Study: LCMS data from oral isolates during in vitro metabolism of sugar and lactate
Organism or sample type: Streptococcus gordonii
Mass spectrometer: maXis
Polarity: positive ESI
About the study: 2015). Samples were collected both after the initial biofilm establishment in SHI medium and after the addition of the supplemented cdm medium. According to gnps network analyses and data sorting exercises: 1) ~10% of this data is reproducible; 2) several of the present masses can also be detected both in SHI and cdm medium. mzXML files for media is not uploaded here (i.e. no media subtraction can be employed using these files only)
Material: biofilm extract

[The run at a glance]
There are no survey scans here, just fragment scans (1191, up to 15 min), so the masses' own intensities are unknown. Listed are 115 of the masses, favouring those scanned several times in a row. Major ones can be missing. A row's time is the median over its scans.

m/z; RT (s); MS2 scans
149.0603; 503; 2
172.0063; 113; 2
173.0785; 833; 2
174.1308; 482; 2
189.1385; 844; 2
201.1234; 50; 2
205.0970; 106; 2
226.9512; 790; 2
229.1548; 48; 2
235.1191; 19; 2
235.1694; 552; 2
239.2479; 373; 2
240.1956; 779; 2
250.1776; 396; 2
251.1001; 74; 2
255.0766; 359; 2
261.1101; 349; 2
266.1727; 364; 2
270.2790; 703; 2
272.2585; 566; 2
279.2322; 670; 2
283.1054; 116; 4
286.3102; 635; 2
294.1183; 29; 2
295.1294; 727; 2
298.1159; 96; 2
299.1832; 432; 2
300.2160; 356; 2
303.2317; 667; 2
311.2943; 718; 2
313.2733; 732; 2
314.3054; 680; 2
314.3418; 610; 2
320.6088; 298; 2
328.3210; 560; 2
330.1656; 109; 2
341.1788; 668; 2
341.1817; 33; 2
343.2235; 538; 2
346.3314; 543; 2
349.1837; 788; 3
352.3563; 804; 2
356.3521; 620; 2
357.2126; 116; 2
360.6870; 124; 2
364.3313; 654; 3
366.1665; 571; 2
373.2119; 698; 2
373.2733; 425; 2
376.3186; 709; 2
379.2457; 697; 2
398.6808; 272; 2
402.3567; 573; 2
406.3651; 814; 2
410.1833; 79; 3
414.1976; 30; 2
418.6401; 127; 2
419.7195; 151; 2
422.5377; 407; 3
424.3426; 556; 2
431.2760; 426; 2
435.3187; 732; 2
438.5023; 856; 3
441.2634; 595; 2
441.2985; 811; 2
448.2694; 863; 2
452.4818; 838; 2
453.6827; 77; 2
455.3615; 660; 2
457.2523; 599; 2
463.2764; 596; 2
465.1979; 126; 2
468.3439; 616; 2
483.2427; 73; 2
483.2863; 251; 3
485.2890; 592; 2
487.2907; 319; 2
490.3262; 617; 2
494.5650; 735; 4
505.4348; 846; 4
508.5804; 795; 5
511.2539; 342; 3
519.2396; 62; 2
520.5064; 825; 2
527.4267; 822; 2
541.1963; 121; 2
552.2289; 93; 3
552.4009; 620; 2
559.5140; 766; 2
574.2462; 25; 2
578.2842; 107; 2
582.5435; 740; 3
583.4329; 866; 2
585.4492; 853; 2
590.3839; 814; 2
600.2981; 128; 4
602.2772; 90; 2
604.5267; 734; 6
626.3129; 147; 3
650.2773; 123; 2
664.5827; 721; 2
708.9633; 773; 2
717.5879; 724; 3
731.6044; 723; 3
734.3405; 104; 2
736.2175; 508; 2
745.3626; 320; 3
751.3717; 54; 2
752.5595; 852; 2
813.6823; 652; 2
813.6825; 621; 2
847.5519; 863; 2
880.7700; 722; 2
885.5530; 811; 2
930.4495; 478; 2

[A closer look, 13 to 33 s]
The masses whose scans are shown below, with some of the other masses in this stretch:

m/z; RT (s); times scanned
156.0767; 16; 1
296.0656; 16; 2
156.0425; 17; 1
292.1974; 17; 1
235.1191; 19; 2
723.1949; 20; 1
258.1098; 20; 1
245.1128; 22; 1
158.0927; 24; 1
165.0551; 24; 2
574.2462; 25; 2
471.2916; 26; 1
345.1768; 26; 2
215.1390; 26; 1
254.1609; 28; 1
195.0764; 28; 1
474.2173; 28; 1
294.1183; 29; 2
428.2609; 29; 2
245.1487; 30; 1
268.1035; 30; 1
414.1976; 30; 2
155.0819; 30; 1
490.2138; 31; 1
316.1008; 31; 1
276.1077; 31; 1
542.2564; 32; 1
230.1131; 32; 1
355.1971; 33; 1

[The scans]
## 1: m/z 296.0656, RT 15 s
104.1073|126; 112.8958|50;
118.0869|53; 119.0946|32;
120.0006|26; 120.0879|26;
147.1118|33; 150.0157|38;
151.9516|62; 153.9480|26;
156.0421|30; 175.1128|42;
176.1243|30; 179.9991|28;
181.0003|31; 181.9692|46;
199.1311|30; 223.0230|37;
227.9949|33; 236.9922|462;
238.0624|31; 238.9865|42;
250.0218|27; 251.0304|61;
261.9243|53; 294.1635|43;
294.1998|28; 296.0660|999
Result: Neutral losses: C3H9N to 236.9922. Fragments with one fitting formula: 118.0869 C5H12NO2+, 104.1073 C5H14NO+. Commonly read as 104.1073 (choline), though other structures fit.

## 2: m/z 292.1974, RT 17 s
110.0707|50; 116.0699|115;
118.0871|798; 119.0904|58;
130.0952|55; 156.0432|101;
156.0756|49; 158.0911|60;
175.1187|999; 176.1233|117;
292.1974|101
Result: Fragments with one fitting formula: 118.0871 C5H12NO2+, 116.0699 C5H10NO2+.

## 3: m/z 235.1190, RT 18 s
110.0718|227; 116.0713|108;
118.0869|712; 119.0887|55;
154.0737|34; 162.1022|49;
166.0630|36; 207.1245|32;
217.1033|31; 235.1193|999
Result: [M+H]+ of C11H14N4O2; best candidate, uncertain: Cyclo(his-pro), O=C1C(Cc2cnc[nH]2)N=C(O)C2CCCN12. This scan alone may not settle the call.
Chance of each structure for C11H14N4O2 [M+H]+: Cyclo(his-pro), O=C1C(Cc2cnc[nH]2)N=C(O)C2CCCN12, p=0.51; something else, p=0.49
Peak formulas, by exact mass: 110.0718 C5H8N3+ (loss of C6H7NO2); 116.0713 C5H10NO2+ (loss of C6H5N3); 118.0869 C5H12NO2+ (loss of C6H3N3); 162.1022 C9H12N3+ (loss of C2H3NO2); 207.1245 C10H15N4O+ (loss of CO); 235.1193 precursor

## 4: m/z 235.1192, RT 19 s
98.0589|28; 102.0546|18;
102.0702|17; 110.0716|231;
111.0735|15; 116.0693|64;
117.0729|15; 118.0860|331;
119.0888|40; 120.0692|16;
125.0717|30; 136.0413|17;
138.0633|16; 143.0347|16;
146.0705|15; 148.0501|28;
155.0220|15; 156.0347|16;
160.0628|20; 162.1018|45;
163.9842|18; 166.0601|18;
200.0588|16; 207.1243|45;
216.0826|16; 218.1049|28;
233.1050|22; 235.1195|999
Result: [M+H]+ of C11H14N4O2; best candidate, uncertain: Cyclo(his-pro), O=C1C(Cc2cnc[nH]2)N=C(O)C2CCCN12.
Chance of each structure for C11H14N4O2 [M+H]+: Cyclo(his-pro), O=C1C(Cc2cnc[nH]2)N=C(O)C2CCCN12, p=0.61; something else, p=0.39
Peak formulas, by exact mass: 98.0589 C5H8NO+ (loss of C6H7N3O); 102.0546 C4H8NO2+ (loss of C7H7N3); 110.0716 C5H8N3+ (loss of C6H7NO2); 116.0693 C5H10NO2+ (loss of C6H5N3); 118.0860 C5H12NO2+ (loss of C6H3N3); 125.0717 C6H9N2O+ (loss of C5H6N2O); 146.0705 C8H8N3+ (loss of C3H7NO2); 148.0501 C7H6N3O+ (loss of C4H9NO); 162.1018 C9H12N3+ (loss of C2H3NO2); 166.0601 C7H8N3O2+ (loss of C4H7N); 207.1243 C10H15N4O+ (loss of CO); 235.1195 precursor

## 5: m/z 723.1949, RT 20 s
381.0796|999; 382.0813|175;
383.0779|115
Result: Ranked ion formulas (unconfirmed): C36H35O16+ 0.29; C29H39O21+ 0.08.

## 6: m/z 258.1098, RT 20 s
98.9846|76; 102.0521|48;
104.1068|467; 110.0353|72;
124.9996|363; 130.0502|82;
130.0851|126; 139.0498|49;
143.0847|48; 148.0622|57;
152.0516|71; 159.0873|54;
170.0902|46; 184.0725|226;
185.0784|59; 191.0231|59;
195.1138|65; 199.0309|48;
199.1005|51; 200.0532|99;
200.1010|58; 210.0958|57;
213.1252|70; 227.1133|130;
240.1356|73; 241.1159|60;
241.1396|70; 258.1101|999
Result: Composition C8H21NO6P+; not identified further.
Peak formulas, by exact mass: 98.9846 H4O4P+ (loss of C8H17NO2); 104.1068 C5H14NO+ (loss of C3H7O5P); 124.9996 C2H6O4P+ (loss of C6H15NO2); 130.0502 C5H8NO3+; 130.0851 C6H12NO2+; 139.0498 C4H12O3P+ (loss of C4H9NO3); 184.0725 C5H15NO4P+ (loss of C3H6O2); 258.1101 precursor

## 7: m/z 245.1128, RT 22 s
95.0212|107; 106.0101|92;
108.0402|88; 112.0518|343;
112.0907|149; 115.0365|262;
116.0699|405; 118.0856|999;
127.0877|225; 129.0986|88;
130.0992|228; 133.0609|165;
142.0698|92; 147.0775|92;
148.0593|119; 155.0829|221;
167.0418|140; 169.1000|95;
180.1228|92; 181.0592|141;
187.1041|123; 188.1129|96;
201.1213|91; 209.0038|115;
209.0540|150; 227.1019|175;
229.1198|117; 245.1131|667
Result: Neutral losses: H2O to 227.1019, C5H7NO3 to 116.0699. Fragments with one fitting formula: 118.0856 C5H12NO2+, 116.0699 C5H10NO2+. Ranked ion formulas (unconfirmed): C10H17N2O5+ 0.44.

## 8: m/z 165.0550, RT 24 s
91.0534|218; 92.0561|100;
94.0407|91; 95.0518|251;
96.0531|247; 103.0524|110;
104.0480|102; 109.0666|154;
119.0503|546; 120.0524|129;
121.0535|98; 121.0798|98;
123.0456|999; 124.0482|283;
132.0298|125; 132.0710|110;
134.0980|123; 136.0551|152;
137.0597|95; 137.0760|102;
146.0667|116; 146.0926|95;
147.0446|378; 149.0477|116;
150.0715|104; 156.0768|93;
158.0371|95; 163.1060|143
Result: Composition C9H9O3+; not identified further.

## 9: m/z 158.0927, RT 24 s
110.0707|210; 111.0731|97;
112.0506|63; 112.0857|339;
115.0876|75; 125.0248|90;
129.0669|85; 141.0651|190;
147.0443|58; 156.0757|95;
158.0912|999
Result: C6H12N3O2+; most likely C6H11N3O2 as [M+H]+. No structure assigned.
Chance of each structure for C6H11N3O2 [M+H]+: 2-(2-aminoethyl)-4,5-dihydro-1H-imidazole-5-carboxylic acid, NCCC1=NCC(C(=O)O)N1, p=0.27; 2-amino-3-(2,3-dihydro-1H-imidazol-4-yl)propanoic acid, NC(CC1=CNCN1)C(=O)O, p=0.06; something else, p=0.67
Peak formulas, by exact mass: 110.0707 C5H8N3+ (loss of CH4O2); 112.0506 C4H6N3O+ (loss of C2H6O); 112.0857 C5H10N3+ (loss of CH2O2); 115.0876 C5H11N2O+ (loss of HNCO); 129.0669 C5H9N2O2+ (loss of CH3N); 141.0651 C6H9N2O2+ (loss of NH3); 158.0912 precursor

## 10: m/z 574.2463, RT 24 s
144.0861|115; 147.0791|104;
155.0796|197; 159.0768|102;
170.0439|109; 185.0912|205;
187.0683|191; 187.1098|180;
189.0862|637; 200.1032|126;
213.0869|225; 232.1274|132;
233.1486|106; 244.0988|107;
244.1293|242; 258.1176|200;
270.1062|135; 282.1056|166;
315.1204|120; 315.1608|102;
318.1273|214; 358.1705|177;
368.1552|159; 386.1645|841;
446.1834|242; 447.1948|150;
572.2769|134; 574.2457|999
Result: Unknown.

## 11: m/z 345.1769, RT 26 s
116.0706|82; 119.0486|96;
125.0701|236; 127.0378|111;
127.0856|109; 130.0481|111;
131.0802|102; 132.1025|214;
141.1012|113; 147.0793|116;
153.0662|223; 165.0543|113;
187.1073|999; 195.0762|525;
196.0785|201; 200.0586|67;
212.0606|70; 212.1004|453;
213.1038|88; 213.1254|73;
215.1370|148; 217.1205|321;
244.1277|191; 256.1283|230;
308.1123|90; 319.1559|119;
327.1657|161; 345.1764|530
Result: Neutral losses: H2O to 327.1657. Fragments with one fitting formula: 116.0706 C5H10NO2+.

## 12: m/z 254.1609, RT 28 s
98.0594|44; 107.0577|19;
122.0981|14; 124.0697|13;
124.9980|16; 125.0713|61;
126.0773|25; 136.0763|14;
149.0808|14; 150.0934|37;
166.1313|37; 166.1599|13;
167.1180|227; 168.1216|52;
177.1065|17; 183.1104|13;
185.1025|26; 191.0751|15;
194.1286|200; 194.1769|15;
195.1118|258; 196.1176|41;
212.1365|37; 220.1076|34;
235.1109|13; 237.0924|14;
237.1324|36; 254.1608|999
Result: Tentative composition C11H20N5O2+. This scan alone may not settle the call.
Chance of each structure for C11H19N5O2 [M+H]+: Verpacamide A, NC(N)=NCCCC1NC(=O)C2CCCN2C1=O, p=0.24; something else, p=0.76
Peak formulas, by exact mass: 98.0594 C5H8NO+ (loss of C6H12N4O); 122.0981 C8H12N+ (loss of C3H8N4O2); 125.0713 C6H9N2O+ (loss of C5H11N3O); 136.0763 C8H10NO+ (loss of C3H10N4O); 149.0808 C7H9N4+ (loss of C4H11NO2); 167.1180 C9H15N2O+ (loss of C2H5N3O); 185.1025 C7H13N4O2+ (loss of C4H7N); 194.1286 C10H16N3O+ (loss of CH4N2O); 195.1118 C10H15N2O2+ (loss of CH5N3); 212.1365 C10H18N3O2+ (loss of CH2N2); 237.1324 C11H17N4O2+ (loss of NH3); 254.1608 precursor

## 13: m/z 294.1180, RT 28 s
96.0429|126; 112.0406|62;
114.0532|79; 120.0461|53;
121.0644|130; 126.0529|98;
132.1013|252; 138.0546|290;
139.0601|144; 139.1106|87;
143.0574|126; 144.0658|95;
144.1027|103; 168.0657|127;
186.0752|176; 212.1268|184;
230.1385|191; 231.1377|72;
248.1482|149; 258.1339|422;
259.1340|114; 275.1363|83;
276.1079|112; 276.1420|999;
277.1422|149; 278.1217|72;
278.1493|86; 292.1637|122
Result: Tentative composition C11H20NO8+. This scan alone may not settle the call.

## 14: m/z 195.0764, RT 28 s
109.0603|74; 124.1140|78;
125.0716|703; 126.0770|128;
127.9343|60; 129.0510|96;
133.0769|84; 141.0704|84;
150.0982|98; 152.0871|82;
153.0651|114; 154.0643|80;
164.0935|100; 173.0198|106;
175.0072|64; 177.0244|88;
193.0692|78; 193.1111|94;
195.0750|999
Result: Composition C9H11N2O3+; not identified further. This ion alone may not settle the call.

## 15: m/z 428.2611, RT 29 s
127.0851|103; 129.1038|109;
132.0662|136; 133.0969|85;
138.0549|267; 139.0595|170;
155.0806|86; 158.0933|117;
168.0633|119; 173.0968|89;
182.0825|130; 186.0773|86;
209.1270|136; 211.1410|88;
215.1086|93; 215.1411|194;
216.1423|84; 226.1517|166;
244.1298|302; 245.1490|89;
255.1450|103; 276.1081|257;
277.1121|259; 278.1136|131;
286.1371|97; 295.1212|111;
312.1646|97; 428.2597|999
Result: Fragments with one fitting formula: 129.1038 C6H13N2O+.

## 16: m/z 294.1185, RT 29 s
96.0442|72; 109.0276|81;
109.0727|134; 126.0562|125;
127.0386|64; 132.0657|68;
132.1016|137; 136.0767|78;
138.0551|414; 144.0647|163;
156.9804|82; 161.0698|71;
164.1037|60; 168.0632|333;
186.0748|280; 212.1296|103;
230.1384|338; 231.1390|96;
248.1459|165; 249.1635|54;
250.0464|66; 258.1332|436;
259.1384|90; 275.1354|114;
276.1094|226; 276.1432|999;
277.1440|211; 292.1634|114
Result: C11H20NO8+; most likely C11H19NO8 as [M+H]+. No structure assigned.

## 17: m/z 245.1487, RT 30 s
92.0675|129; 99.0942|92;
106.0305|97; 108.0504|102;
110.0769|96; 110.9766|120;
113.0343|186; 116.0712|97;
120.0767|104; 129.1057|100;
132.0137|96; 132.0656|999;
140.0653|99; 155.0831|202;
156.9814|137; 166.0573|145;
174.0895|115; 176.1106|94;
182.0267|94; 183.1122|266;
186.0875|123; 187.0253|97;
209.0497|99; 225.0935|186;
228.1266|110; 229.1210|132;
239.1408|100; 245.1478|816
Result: Fragments with one fitting formula: 116.0712 C5H10NO2+.

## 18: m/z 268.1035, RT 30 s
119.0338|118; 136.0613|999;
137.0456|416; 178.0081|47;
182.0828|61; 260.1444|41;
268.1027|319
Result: [M+H]+ of C10H13N5O4, probably Adenosine, Nc1ncnc2c1ncn2C1OC(CO)C(O)C1O.
Chance of each structure for C10H13N5O4 [M+H]+: Adenosine, Nc1ncnc2c1ncn2C1OC(CO)C(O)C1O, p=0.77; something else, p=0.23
Peak formulas, by exact mass: 136.0613 C5H6N5+ protonated adenine; 137.0456 C5H5N4O+ (loss of C5H9NO3); 268.1027 precursor

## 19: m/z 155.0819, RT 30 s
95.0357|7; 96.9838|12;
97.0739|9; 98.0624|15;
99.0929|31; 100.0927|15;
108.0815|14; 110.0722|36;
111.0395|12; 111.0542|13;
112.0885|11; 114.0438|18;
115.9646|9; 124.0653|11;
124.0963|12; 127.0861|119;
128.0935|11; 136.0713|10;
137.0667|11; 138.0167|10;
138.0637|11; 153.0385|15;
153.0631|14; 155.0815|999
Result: Tentative composition C7H11N2O2+.
Peak formulas, by exact mass: 97.0739 C5H9N2+ (loss of C2H2O2); 99.0929 C5H11N2+ (loss of C2O2); 111.0542 C5H7N2O+ (loss of C2H4O); 127.0861 C6H11N2O+ (loss of CO); 155.0815 precursor

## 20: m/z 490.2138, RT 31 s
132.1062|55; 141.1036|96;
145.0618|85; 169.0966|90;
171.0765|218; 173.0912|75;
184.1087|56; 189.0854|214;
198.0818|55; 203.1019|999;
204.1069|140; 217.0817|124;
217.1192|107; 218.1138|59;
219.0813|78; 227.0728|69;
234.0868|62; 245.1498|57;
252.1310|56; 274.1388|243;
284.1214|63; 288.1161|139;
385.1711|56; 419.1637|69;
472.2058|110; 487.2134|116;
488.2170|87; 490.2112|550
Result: Fragments with one fitting formula: 141.1036 C7H13N2O+.

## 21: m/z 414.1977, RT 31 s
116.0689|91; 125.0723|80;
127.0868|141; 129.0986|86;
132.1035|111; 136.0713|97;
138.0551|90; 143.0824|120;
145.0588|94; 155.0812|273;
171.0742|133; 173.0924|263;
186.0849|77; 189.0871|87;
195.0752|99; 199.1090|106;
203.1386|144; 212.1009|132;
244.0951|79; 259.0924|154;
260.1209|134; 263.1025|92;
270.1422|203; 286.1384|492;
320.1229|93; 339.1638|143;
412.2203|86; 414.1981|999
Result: Neutral losses: C2H5NO2 to 339.1638. Fragments with one fitting formula: 145.0588 C5H9N2O3+, 132.1035 C6H14NO2+, 125.0723 C6H9N2O+, 116.0689 C5H10NO2+.

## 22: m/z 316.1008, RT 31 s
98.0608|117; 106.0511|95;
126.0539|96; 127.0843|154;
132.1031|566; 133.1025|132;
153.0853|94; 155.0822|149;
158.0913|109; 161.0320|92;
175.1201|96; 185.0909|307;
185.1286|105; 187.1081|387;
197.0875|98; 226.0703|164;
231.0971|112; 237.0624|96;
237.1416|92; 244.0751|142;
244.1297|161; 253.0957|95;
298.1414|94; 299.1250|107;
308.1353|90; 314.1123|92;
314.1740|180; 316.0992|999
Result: Elutes with scan 16, and together they fit one molecule, C11H19NO8, as [M+H]+ there and [M+Na]+ here. That would make the ion C11H19NNaO8+.

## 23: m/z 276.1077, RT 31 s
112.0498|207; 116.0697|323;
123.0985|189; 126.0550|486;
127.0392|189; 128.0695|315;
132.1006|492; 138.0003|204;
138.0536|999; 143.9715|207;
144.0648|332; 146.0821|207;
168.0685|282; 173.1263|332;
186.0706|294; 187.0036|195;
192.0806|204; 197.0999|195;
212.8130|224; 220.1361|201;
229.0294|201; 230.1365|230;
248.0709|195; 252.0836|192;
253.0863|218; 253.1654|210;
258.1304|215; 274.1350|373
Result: Tentative composition C11H18NO7+. Much of the strong signal is not assigned to this ion.

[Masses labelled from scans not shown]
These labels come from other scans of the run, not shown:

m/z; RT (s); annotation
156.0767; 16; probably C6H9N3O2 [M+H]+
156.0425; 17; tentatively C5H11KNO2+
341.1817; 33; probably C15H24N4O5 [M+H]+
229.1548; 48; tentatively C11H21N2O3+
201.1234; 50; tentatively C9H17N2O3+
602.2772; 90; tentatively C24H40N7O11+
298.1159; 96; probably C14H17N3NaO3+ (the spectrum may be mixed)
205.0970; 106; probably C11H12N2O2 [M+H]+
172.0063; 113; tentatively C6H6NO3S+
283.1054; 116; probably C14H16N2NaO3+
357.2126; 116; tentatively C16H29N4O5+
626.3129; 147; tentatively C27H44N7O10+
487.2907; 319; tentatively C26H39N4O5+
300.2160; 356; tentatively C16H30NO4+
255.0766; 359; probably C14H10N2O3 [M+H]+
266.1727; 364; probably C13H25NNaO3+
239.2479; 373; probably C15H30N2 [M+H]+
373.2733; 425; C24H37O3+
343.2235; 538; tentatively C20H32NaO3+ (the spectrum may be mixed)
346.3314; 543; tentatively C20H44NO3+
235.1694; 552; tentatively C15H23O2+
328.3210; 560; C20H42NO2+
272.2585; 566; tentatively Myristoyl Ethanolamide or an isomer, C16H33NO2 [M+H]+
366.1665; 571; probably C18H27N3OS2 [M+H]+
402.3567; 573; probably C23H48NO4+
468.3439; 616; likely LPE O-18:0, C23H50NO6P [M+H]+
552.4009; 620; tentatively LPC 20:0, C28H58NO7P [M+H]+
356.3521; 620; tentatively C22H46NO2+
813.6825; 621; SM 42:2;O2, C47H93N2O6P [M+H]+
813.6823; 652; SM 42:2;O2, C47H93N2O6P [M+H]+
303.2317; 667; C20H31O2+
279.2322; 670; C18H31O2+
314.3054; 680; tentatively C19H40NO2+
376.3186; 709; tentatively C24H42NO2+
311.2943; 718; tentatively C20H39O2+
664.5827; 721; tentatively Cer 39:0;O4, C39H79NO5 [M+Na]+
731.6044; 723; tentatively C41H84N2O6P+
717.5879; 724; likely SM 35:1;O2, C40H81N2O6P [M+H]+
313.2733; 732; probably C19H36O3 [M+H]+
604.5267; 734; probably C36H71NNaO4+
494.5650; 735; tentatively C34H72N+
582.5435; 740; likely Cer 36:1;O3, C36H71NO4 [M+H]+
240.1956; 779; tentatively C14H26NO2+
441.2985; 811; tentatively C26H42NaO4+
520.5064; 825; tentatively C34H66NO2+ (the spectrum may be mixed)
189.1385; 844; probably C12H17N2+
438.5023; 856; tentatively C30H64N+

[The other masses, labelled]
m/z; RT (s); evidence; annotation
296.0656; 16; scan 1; unknown
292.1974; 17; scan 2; unknown
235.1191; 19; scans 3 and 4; tentatively Cyclo(his-pro), C11H14N4O2 [M+H]+
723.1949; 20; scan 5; unknown
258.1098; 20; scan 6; C8H21NO6P+
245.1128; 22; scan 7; unknown
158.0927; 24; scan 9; probably C6H11N3O2 [M+H]+
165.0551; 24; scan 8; probably C9H9O3+
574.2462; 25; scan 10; unknown
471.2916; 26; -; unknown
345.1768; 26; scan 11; unknown
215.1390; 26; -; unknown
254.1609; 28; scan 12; tentatively C11H20N5O2+
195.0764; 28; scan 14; probably C9H11N2O3+
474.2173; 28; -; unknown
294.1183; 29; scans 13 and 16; probably C11H19NO8 [M+H]+
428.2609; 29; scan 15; unknown
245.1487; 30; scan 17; unknown
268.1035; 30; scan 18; likely Adenosine, C10H13N5O4 [M+H]+
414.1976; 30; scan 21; unknown
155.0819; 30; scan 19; tentatively C7H11N2O2+
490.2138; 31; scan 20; unknown
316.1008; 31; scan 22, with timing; probably [M+Na]+ of the molecule that gives 294.1183 (C11H19NO8)
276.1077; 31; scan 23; tentatively C11H18NO7+ (the spectrum may be mixed)
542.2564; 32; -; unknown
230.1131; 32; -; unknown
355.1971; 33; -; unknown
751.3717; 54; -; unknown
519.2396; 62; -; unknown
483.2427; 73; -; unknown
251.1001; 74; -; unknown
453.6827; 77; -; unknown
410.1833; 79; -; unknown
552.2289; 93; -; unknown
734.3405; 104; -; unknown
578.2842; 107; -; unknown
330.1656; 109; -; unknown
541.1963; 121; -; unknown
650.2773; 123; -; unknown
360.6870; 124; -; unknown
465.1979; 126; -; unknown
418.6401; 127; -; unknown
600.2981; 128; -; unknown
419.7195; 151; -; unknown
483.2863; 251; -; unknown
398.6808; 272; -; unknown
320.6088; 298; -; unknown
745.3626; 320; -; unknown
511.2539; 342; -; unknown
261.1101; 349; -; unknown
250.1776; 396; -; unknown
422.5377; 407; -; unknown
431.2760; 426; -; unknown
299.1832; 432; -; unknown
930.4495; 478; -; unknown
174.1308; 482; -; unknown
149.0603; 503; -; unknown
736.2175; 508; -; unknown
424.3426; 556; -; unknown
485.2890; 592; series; probably a PEG-type polymer or detergent, in a series 44.026 Da apart in neutral mass
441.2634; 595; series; probably a PEG-type polymer or detergent, in a series 44.026 Da apart in neutral mass
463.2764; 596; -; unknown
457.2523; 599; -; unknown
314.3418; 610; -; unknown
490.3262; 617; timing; probably [M+Na]+ of the molecule that gives 468.3439 (likely LPE O-18:0)
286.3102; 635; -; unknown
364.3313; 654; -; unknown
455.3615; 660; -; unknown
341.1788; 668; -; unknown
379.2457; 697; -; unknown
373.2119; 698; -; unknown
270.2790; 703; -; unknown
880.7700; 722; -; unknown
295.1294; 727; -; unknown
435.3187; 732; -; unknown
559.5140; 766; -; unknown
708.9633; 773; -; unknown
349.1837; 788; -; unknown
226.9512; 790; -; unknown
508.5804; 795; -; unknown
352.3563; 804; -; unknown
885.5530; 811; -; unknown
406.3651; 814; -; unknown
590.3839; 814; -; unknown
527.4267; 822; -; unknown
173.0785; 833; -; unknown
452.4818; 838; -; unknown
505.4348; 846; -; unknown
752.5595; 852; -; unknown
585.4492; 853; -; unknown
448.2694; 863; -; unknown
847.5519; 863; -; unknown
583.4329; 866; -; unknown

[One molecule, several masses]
- At 29 s, 2 masses probably come from one molecule, C11H19NO8: 294.1183 [M+H]+ and 316.1008 [M+Na]+.
- At 616 s, 2 masses probably come from one molecule, likely LPE O-18:0 (C23H50NO6P): 468.3439 [M+H]+ and 490.3262 [M+Na]+.